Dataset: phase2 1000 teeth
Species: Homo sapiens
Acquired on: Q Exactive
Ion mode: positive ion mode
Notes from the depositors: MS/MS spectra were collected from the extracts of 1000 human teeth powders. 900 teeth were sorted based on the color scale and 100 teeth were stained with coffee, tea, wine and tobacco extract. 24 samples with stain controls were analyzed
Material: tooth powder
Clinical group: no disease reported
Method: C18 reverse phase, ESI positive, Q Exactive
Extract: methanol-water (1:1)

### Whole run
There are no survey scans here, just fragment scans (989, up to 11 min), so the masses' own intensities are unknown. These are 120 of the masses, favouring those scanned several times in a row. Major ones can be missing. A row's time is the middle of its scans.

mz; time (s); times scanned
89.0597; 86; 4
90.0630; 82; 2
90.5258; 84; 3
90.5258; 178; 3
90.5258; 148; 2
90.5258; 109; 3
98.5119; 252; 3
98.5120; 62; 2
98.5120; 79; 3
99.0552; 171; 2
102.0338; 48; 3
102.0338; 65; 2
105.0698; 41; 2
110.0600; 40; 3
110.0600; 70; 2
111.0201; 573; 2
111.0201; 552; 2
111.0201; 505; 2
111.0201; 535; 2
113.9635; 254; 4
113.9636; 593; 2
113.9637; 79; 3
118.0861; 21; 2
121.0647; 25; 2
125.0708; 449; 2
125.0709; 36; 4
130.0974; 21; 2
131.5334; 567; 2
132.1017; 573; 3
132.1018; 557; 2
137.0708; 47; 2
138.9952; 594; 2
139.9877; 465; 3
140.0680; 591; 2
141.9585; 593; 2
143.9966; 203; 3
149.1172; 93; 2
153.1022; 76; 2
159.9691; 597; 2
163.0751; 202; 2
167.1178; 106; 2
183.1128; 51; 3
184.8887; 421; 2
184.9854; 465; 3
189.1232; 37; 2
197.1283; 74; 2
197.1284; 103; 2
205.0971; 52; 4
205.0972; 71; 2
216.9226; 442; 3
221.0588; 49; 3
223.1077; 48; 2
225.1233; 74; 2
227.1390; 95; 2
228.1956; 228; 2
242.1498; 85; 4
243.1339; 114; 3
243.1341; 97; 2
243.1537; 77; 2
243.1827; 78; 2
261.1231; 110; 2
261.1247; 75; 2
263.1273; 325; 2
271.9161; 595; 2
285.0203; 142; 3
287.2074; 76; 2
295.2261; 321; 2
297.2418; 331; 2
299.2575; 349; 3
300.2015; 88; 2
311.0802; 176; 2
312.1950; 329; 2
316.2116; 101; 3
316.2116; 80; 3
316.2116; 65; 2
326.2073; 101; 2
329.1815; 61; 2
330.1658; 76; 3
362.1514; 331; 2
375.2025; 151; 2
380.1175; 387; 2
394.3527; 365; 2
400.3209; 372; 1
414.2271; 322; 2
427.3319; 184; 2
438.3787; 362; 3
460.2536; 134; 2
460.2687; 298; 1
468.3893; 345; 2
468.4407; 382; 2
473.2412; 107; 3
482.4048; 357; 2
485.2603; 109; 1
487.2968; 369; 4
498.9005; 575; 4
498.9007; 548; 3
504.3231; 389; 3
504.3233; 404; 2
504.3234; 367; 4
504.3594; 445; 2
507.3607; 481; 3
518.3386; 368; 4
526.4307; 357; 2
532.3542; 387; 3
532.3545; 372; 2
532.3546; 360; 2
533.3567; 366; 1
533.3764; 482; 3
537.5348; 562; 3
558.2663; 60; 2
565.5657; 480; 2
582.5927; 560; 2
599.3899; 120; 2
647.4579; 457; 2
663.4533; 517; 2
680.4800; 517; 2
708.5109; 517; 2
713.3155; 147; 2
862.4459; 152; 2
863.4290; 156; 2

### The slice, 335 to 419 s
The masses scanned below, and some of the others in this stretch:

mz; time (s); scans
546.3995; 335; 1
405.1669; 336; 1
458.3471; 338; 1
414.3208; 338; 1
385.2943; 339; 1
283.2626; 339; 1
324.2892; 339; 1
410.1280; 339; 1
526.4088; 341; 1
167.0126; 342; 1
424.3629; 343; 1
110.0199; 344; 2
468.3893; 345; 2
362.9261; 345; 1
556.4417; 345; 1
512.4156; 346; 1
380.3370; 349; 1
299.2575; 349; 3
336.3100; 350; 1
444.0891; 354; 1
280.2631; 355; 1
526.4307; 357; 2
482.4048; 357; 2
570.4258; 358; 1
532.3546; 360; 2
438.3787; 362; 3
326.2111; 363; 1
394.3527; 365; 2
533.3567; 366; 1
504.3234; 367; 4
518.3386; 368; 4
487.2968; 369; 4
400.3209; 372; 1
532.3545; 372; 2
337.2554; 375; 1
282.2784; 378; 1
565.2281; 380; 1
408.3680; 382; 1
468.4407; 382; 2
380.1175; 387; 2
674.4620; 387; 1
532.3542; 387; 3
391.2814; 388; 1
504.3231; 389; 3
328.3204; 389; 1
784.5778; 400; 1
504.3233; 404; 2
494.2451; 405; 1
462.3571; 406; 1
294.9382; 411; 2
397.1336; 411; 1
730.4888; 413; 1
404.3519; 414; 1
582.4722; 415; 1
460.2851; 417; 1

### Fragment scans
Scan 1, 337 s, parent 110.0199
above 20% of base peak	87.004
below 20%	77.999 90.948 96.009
Likely inorganic or metal-containing ion. (p = 0.92)

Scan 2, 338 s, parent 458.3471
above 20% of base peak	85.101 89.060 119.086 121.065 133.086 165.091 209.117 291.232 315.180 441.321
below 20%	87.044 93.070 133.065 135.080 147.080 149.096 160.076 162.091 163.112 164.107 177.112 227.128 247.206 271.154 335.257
C25H48NO6+; most likely C25H44O6 as [M+NH4]+. No structure assigned. (p = 1.00). Class: Benzene and substituted derivatives.
Assigned peaks:
- m/z 85.101 C6H13+
- m/z 87.044 C4H7O2+
- m/z 93.070 C7H9+
- m/z 119.086 C9H11+
- m/z 121.065 C8H9O+
- m/z 133.065 C9H9O+
- m/z 135.080 C9H11O+
- m/z 147.080 C10H11O+
- m/z 149.096 C10H13O+
- m/z 160.076 C10H10NO+
- m/z 162.091 C10H12NO+
- m/z 163.112 C11H15O+
- m/z 164.107 C10H14NO+
- m/z 165.091 C10H13O2+
- m/z 209.117 C12H17O3+
- m/z 227.128 C12H19O4+
- m/z 247.206 C17H27O+
- m/z 271.154 C14H23O5+
- m/z 315.180 C16H27O6+
- m/z 441.321 C25H45O6+ (loss of NH3)
Ranked candidates for C25H44O6 [M+NH4]+:
- CCCCCCC(C)(C)c1ccc(OCCOCCOCCOCCOCCO)cc1 (0.28)
- CCCCCCCCCc1ccc(OCCOCCOCCOCCOCCO)cc1 (0.14)
- something else (0.58)

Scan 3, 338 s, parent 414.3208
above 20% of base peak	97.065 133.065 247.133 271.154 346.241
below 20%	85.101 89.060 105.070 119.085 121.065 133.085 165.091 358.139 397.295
C23H44NO5+; most likely C23H40O5 as [M+NH4]+. No structure assigned. (p = 0.99). Class: Phenol ethers.
Assigned peaks:
- m/z 85.101 C6H13+
- m/z 97.065 C6H9O+
- m/z 105.070 C8H9+
- m/z 119.085 C9H11+
- m/z 121.065 C8H9O+
- m/z 133.065 C9H9O+
- m/z 165.091 C10H13O2+
- m/z 271.154 C14H23O5+
Ranked candidates for C23H40O5 [M+NH4]+:
- nonoxynol 4, CCCCCCCCCc1ccc(OCCOCCOCCOCCO)cc1 (0.28)
- CCCCCCC(C)(C)c1ccc(OCCOCCOCCOCCO)cc1 (0.24)
- something else (0.48)

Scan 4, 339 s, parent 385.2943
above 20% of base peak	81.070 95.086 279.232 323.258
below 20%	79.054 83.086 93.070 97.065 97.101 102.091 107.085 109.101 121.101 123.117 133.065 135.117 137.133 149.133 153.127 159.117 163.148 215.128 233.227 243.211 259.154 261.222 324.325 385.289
C22H41O5+; most likely C22H40O5 as [M+H]+. No structure assigned. (p = 0.76).
Assigned peaks:
- m/z 79.054 C6H7+
- m/z 81.070 C6H9+
- m/z 83.086 C6H11+
- m/z 93.070 C7H9+
- m/z 95.086 C7H11+
- m/z 97.101 C7H13+
- m/z 107.085 C8H11+
- m/z 109.101 C8H13+
- m/z 121.101 C9H13+
- m/z 123.117 C9H15+
- m/z 133.065 C9H9O+
- m/z 135.117 C10H15+
- m/z 137.133 C10H17+
- m/z 149.133 C11H17+
- m/z 153.127 C10H17O+
- m/z 159.117 C12H15+
- m/z 163.148 C12H19+
- m/z 233.227 C17H29+
- m/z 259.154 C13H23O5+
- m/z 279.232 C18H31O2+
- m/z 323.258 C20H35O3+ (loss of C2H6O2)
Ranked candidates for C22H40O5 [M+H]+:
- CCCCCCCC=CC(=O)CCCCCCCC(=O)OCCOCCO (in silico) (0.09)
- CCCCCC=CCC1OC1CCCCCCCC(=O)OCCOCCO (in silico) (0.04)
- something else (0.87)

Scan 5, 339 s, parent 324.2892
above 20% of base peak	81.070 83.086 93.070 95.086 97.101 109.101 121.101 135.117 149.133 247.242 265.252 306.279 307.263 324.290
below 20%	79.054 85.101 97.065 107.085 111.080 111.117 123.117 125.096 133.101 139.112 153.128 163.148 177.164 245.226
C20H38NO2+; most likely C20H37NO2 as [M+H]+. No structure assigned. (p = 0.94).
Assigned peaks:
- m/z 79.054 C6H7+
- m/z 81.070 C6H9+
- m/z 83.086 C6H11+
- m/z 85.101 C6H13+
- m/z 93.070 C7H9+
- m/z 95.086 C7H11+
- m/z 97.065 C6H9O+
- m/z 97.101 C7H13+
- m/z 107.085 C8H11+
- m/z 109.101 C8H13+
- m/z 111.080 C7H11O+
- m/z 111.117 C8H15+
- m/z 121.101 C9H13+
- m/z 123.117 C9H15+
- m/z 125.096 C8H13O+
- m/z 133.101 C10H13+
- m/z 135.117 C10H15+
- m/z 139.112 C9H15O+
- m/z 149.133 C11H17+
- m/z 153.128 C10H17O+
- m/z 163.148 C12H19+
- m/z 177.164 C13H21+
- m/z 245.226 C18H29+
- m/z 247.242 C18H31+ (loss of C2H7NO2)
- m/z 265.252 C18H33O+ (loss of C2H5NO)
- m/z 306.279 C20H36NO+ (loss of H2O)
- m/z 307.263 C20H35O2+ (loss of NH3)
- m/z 324.290 precursor

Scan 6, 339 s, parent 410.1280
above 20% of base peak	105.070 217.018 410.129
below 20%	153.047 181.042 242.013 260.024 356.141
C21H26Cl2NO3+; most likely C21H25Cl2NO3 as [M+H]+. No structure assigned. (p = 0.87).
Assigned peaks:
- m/z 105.070 C8H9+
- m/z 153.047 C9H10Cl+
- m/z 181.042 C10H10ClO+
- m/z 217.018 C10H11Cl2O+
- m/z 260.024 C11H12Cl2NO2+
- m/z 356.141 C21H23ClNO2+
- m/z 410.129 precursor

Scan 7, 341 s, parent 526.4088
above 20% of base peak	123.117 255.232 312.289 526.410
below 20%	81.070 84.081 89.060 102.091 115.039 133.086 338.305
Tentative formulas, best first: C30H56NO6+, score 0.89. If C30H56NO6+: assigned product ions: 312.289 C19H38NO2+, 255.232 C16H31O2+, 123.117 C9H15+, 115.039 C5H7O3+, 81.070 C6H9+. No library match.

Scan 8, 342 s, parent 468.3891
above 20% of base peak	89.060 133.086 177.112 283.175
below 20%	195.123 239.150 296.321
C24H54NO7+; most likely C24H50O7 as [M+NH4]+. No structure assigned. (p = 0.84). Class: Organooxygen compounds.
Assigned peaks:
- m/z 195.123 C8H19O5+
- m/z 239.150 C10H23O6+
- m/z 283.175 C12H27O7+
Ranked candidates for C24H50O7 [M+NH4]+:
- Hexaethylene glycol monododecyl ether, CCCCCCCCCCCCOCCOCCOCCOCCOCCOCCO (0.38)
- CCCCCCCCCCC(C)OCCOCCOCCOCCOCCOCCO (in silico) (0.05)
- something else (0.57)

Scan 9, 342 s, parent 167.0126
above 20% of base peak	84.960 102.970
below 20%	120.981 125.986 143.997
Likely inorganic or metal-containing ion. (p = 0.80)

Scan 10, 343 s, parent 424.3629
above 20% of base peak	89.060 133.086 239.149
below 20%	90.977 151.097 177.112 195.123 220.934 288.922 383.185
[M+NH4]+ of C22H46O6; probably Laureth-5, CCCCCCCCCCCCOCCOCCOCCOCCOCCO or a near isomer. (p = 0.78). Class: Organooxygen compounds.
Assigned peaks:
- m/z 151.097 C6H15O4+
- m/z 195.123 C8H19O5+
- m/z 239.149 C10H23O6+
Ranked candidates for C22H46O6 [M+NH4]+:
- Laureth-5, CCCCCCCCCCCCOCCOCCOCCOCCOCCO (0.49)
- CCCCCCCCCCC(C)OCCOCCOCCOCCOCCO (0.17)
- CCCCCCCCCC(CC)OCCOCCOCCOCCOCCO (0.09)
- CCCCCCCC(CCCC)OCCOCCOCCOCCOCCO (0.04)
- something else (0.21)

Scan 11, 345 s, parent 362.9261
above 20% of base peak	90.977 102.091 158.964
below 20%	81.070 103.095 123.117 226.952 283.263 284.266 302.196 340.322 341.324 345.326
Likely salt cluster ion. This scan alone may not settle the call. (p = 0.92)

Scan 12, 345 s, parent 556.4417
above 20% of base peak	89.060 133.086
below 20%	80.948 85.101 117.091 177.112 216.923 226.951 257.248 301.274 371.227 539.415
Tentatively Octaethylene glycol monododecyl ether, CCCCCCCCCCCCOCCOCCOCCOCCOCCOCCOCCOCCO or a related isomer (C28H58O9, [M+NH4]+). (p = 0.58). Class: Organooxygen compounds.
Assigned peaks:
- m/z 85.101 C6H13+
- m/z 89.060 C4H9O2+
- m/z 117.091 C6H13O2+
- m/z 133.086 C6H13O3+
- m/z 177.112 C8H17O4+
- m/z 257.248 C16H33O2+
- m/z 301.274 C18H37O3+
- m/z 371.227 C16H35O9+
- m/z 539.415 C28H59O9+ (loss of NH3)

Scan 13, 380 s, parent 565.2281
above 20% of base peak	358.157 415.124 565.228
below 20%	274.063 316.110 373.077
Best formula C32H31F3N2O4 as [M+H]+; not identified further.
Assigned peaks:
- m/z 373.077 C22H11F2N2O2+
- m/z 415.124 C25H17F2N2O2+
- m/z 565.228 precursor

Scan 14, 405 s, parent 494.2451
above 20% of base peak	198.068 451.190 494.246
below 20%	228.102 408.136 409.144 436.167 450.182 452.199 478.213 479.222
Neutral losses: C3H6 to 452.199. Formula: undetermined. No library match.

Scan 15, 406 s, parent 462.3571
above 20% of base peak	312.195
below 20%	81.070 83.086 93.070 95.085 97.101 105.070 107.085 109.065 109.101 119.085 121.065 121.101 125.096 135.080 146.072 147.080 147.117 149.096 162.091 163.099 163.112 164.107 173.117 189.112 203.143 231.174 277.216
Ion formula probably C28H48NO4+. This spectrum alone may not be enough to confirm it. Some main peaks are unassigned, so the spectrum may be mixed.

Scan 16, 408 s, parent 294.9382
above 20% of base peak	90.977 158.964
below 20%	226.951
Likely salt cluster ion. (p = 0.80)

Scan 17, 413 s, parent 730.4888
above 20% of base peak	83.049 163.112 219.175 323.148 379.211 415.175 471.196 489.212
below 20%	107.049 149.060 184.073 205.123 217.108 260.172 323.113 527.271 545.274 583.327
C42H68NO9+; most likely C42H64O9 as [M+NH4]+. No structure assigned. (p = 0.91). Class: Benzene and substituted derivatives.
Assigned peaks:
- m/z 83.049 C5H7O+
- m/z 107.049 C7H7O+
- m/z 149.060 C9H9O2+
- m/z 163.112 C11H15O+
- m/z 219.175 C15H23O+
- m/z 323.113 C16H19O7+
- m/z 323.148 C17H23O6+
- m/z 379.211 C21H31O6+
- m/z 415.175 C23H27O7+
- m/z 489.212 C26H33O9+
- m/z 545.274 C30H41O9+
Ranked candidates for C42H64O9 [M+NH4]+:
- CCC(=O)OCC(CO)(COC(=O)CCc1cc(C(C)(C)C)c(O)c(C(C)(C)C)c1)COC(=O)CCc1cc(C(C)(C)C)c(O)c(C(C)(C)C)c1 (in silico) (0.12)
- CC(C)(C)c1cc(CCC(=O)OCC(CO)(COCC2CO2)COC(=O)CCc2cc(C(C)(C)C)c(O)c(C(C)(C)C)c2)cc(C(C)(C)C)c1O (in silico) (0.08)
- something else (0.80)

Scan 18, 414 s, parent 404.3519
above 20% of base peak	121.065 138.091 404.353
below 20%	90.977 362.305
C26H46NO2+; most likely C26H45NO2 as [M+H]+. No structure assigned. (p = 0.99). Class: Phenols.
Assigned peaks:
- m/z 121.065 C8H9O+
- m/z 138.091 C8H12NO+
- m/z 362.305 C23H40NO2+ (loss of C3H6)
- m/z 404.353 precursor

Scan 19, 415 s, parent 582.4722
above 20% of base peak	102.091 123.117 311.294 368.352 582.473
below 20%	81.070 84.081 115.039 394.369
The ion is C34H64NO6+. (p = 0.93).
Assigned peaks:
- m/z 81.070 C6H9+
- m/z 84.081 C5H10N+
- m/z 102.091 C5H12NO+
- m/z 115.039 C5H7O3+
- m/z 123.117 C9H15+
- m/z 311.294 C20H39O2+
- m/z 368.352 C23H46NO2+
- m/z 582.473 precursor

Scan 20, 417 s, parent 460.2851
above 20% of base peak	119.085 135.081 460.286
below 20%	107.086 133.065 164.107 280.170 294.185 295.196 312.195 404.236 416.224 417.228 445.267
Ion formula probably C30H38NO3+. This scan alone may not settle the call. (p = 0.67).
Assigned peaks:
- m/z 107.086 C8H11+
- m/z 119.085 C9H11+
- m/z 133.065 C9H9O+
- m/z 135.081 C9H11O+
- m/z 164.107 C10H14NO+
- m/z 312.195 C20H26NO2+
- m/z 417.228 C27H31NO3+•
- m/z 460.286 precursor

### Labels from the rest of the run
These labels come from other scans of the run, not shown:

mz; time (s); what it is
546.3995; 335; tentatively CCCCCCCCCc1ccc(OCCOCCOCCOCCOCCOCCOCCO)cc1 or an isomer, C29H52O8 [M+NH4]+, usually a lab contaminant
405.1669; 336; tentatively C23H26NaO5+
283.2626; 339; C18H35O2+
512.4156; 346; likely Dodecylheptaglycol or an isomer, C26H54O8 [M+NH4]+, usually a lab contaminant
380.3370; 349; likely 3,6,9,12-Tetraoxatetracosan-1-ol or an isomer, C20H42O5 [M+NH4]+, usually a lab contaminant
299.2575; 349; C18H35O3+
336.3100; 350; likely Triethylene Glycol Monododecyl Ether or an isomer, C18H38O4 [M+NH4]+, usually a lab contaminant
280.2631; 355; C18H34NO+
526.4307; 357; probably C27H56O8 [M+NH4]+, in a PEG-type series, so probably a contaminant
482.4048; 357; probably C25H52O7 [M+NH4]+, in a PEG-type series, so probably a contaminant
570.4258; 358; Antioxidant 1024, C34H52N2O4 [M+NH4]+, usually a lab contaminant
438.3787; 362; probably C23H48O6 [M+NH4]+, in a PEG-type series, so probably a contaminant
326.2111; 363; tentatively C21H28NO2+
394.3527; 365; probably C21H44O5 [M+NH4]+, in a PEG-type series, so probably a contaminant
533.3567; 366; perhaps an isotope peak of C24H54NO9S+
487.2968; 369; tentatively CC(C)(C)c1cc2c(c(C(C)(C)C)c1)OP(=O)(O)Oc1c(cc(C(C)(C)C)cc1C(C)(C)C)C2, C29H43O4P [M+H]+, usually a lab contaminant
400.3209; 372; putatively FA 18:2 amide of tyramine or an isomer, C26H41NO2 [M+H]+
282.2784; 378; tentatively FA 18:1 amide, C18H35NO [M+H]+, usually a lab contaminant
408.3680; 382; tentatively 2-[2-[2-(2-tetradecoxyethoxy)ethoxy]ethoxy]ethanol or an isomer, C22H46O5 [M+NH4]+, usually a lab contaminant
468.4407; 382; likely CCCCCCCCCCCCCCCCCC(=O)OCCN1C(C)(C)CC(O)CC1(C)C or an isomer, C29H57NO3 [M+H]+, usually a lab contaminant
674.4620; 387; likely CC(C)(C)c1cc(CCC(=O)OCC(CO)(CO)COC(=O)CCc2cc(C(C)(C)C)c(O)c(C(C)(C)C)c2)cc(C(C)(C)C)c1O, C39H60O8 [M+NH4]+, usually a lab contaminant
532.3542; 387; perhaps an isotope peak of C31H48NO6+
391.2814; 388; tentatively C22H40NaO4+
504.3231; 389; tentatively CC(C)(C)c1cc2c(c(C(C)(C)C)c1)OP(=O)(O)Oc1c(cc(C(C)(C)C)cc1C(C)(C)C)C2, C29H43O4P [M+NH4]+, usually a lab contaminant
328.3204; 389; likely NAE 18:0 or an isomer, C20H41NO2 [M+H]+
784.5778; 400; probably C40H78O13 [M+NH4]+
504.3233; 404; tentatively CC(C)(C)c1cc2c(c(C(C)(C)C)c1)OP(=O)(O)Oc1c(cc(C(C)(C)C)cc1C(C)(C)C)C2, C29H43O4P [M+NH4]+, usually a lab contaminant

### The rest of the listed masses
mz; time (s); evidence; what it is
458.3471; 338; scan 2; probably C25H44O6 [M+NH4]+
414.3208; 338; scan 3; probably C23H40O5 [M+NH4]+
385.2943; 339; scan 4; probably C22H40O5 [M+H]+
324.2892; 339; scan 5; probably C20H37NO2 [M+H]+
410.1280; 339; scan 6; probably C21H25Cl2NO3 [M+H]+
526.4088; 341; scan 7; unknown
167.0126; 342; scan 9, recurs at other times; probably an inorganic or metal-containing ion (perhaps background, or a peak's tail)
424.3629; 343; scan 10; likely Laureth-5 or an isomer, C22H46O6 [M+NH4]+, usually a lab contaminant
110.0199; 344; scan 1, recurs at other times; probably an inorganic or metal-containing ion (perhaps background, or a peak's tail)
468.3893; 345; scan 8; probably C24H50O7 [M+NH4]+, in a PEG-type series, so probably a contaminant
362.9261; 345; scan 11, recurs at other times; probably a salt cluster ion (perhaps background, or a peak's tail)
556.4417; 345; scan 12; tentatively Octaethylene glycol monododecyl ether or an isomer, C28H58O9 [M+NH4]+, usually a lab contaminant
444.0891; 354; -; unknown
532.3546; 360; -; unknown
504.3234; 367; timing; probably [M+NH4]+ of the molecule that gives 487.2968 (C29H43O4P), usually a lab contaminant
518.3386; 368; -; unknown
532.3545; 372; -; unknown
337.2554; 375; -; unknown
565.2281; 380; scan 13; probably C32H31F3N2O4 [M+H]+
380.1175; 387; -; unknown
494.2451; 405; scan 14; unknown
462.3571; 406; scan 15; tentatively C28H48NO4+ (the spectrum may be mixed)
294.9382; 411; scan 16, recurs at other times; probably a salt cluster ion (perhaps background, or a peak's tail)
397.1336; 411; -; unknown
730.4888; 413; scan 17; probably C42H64O9 [M+NH4]+
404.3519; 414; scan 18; probably C26H45NO2 [M+H]+
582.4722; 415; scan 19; C34H64NO6+
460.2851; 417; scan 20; tentatively C30H38NO3+

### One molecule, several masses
- At 369 s, 2 masses probably come from one molecule, tentatively CC(C)(C)c1cc2c(c(C(C)(C)C)c1)OP(=O)(O)Oc1c(cc(C(C)(C)C)cc1C(C)(C)C)C2 (C29H43O4P), usually a lab contaminant: 487.2968 [M+H]+ and 504.3234 [M+NH4]+.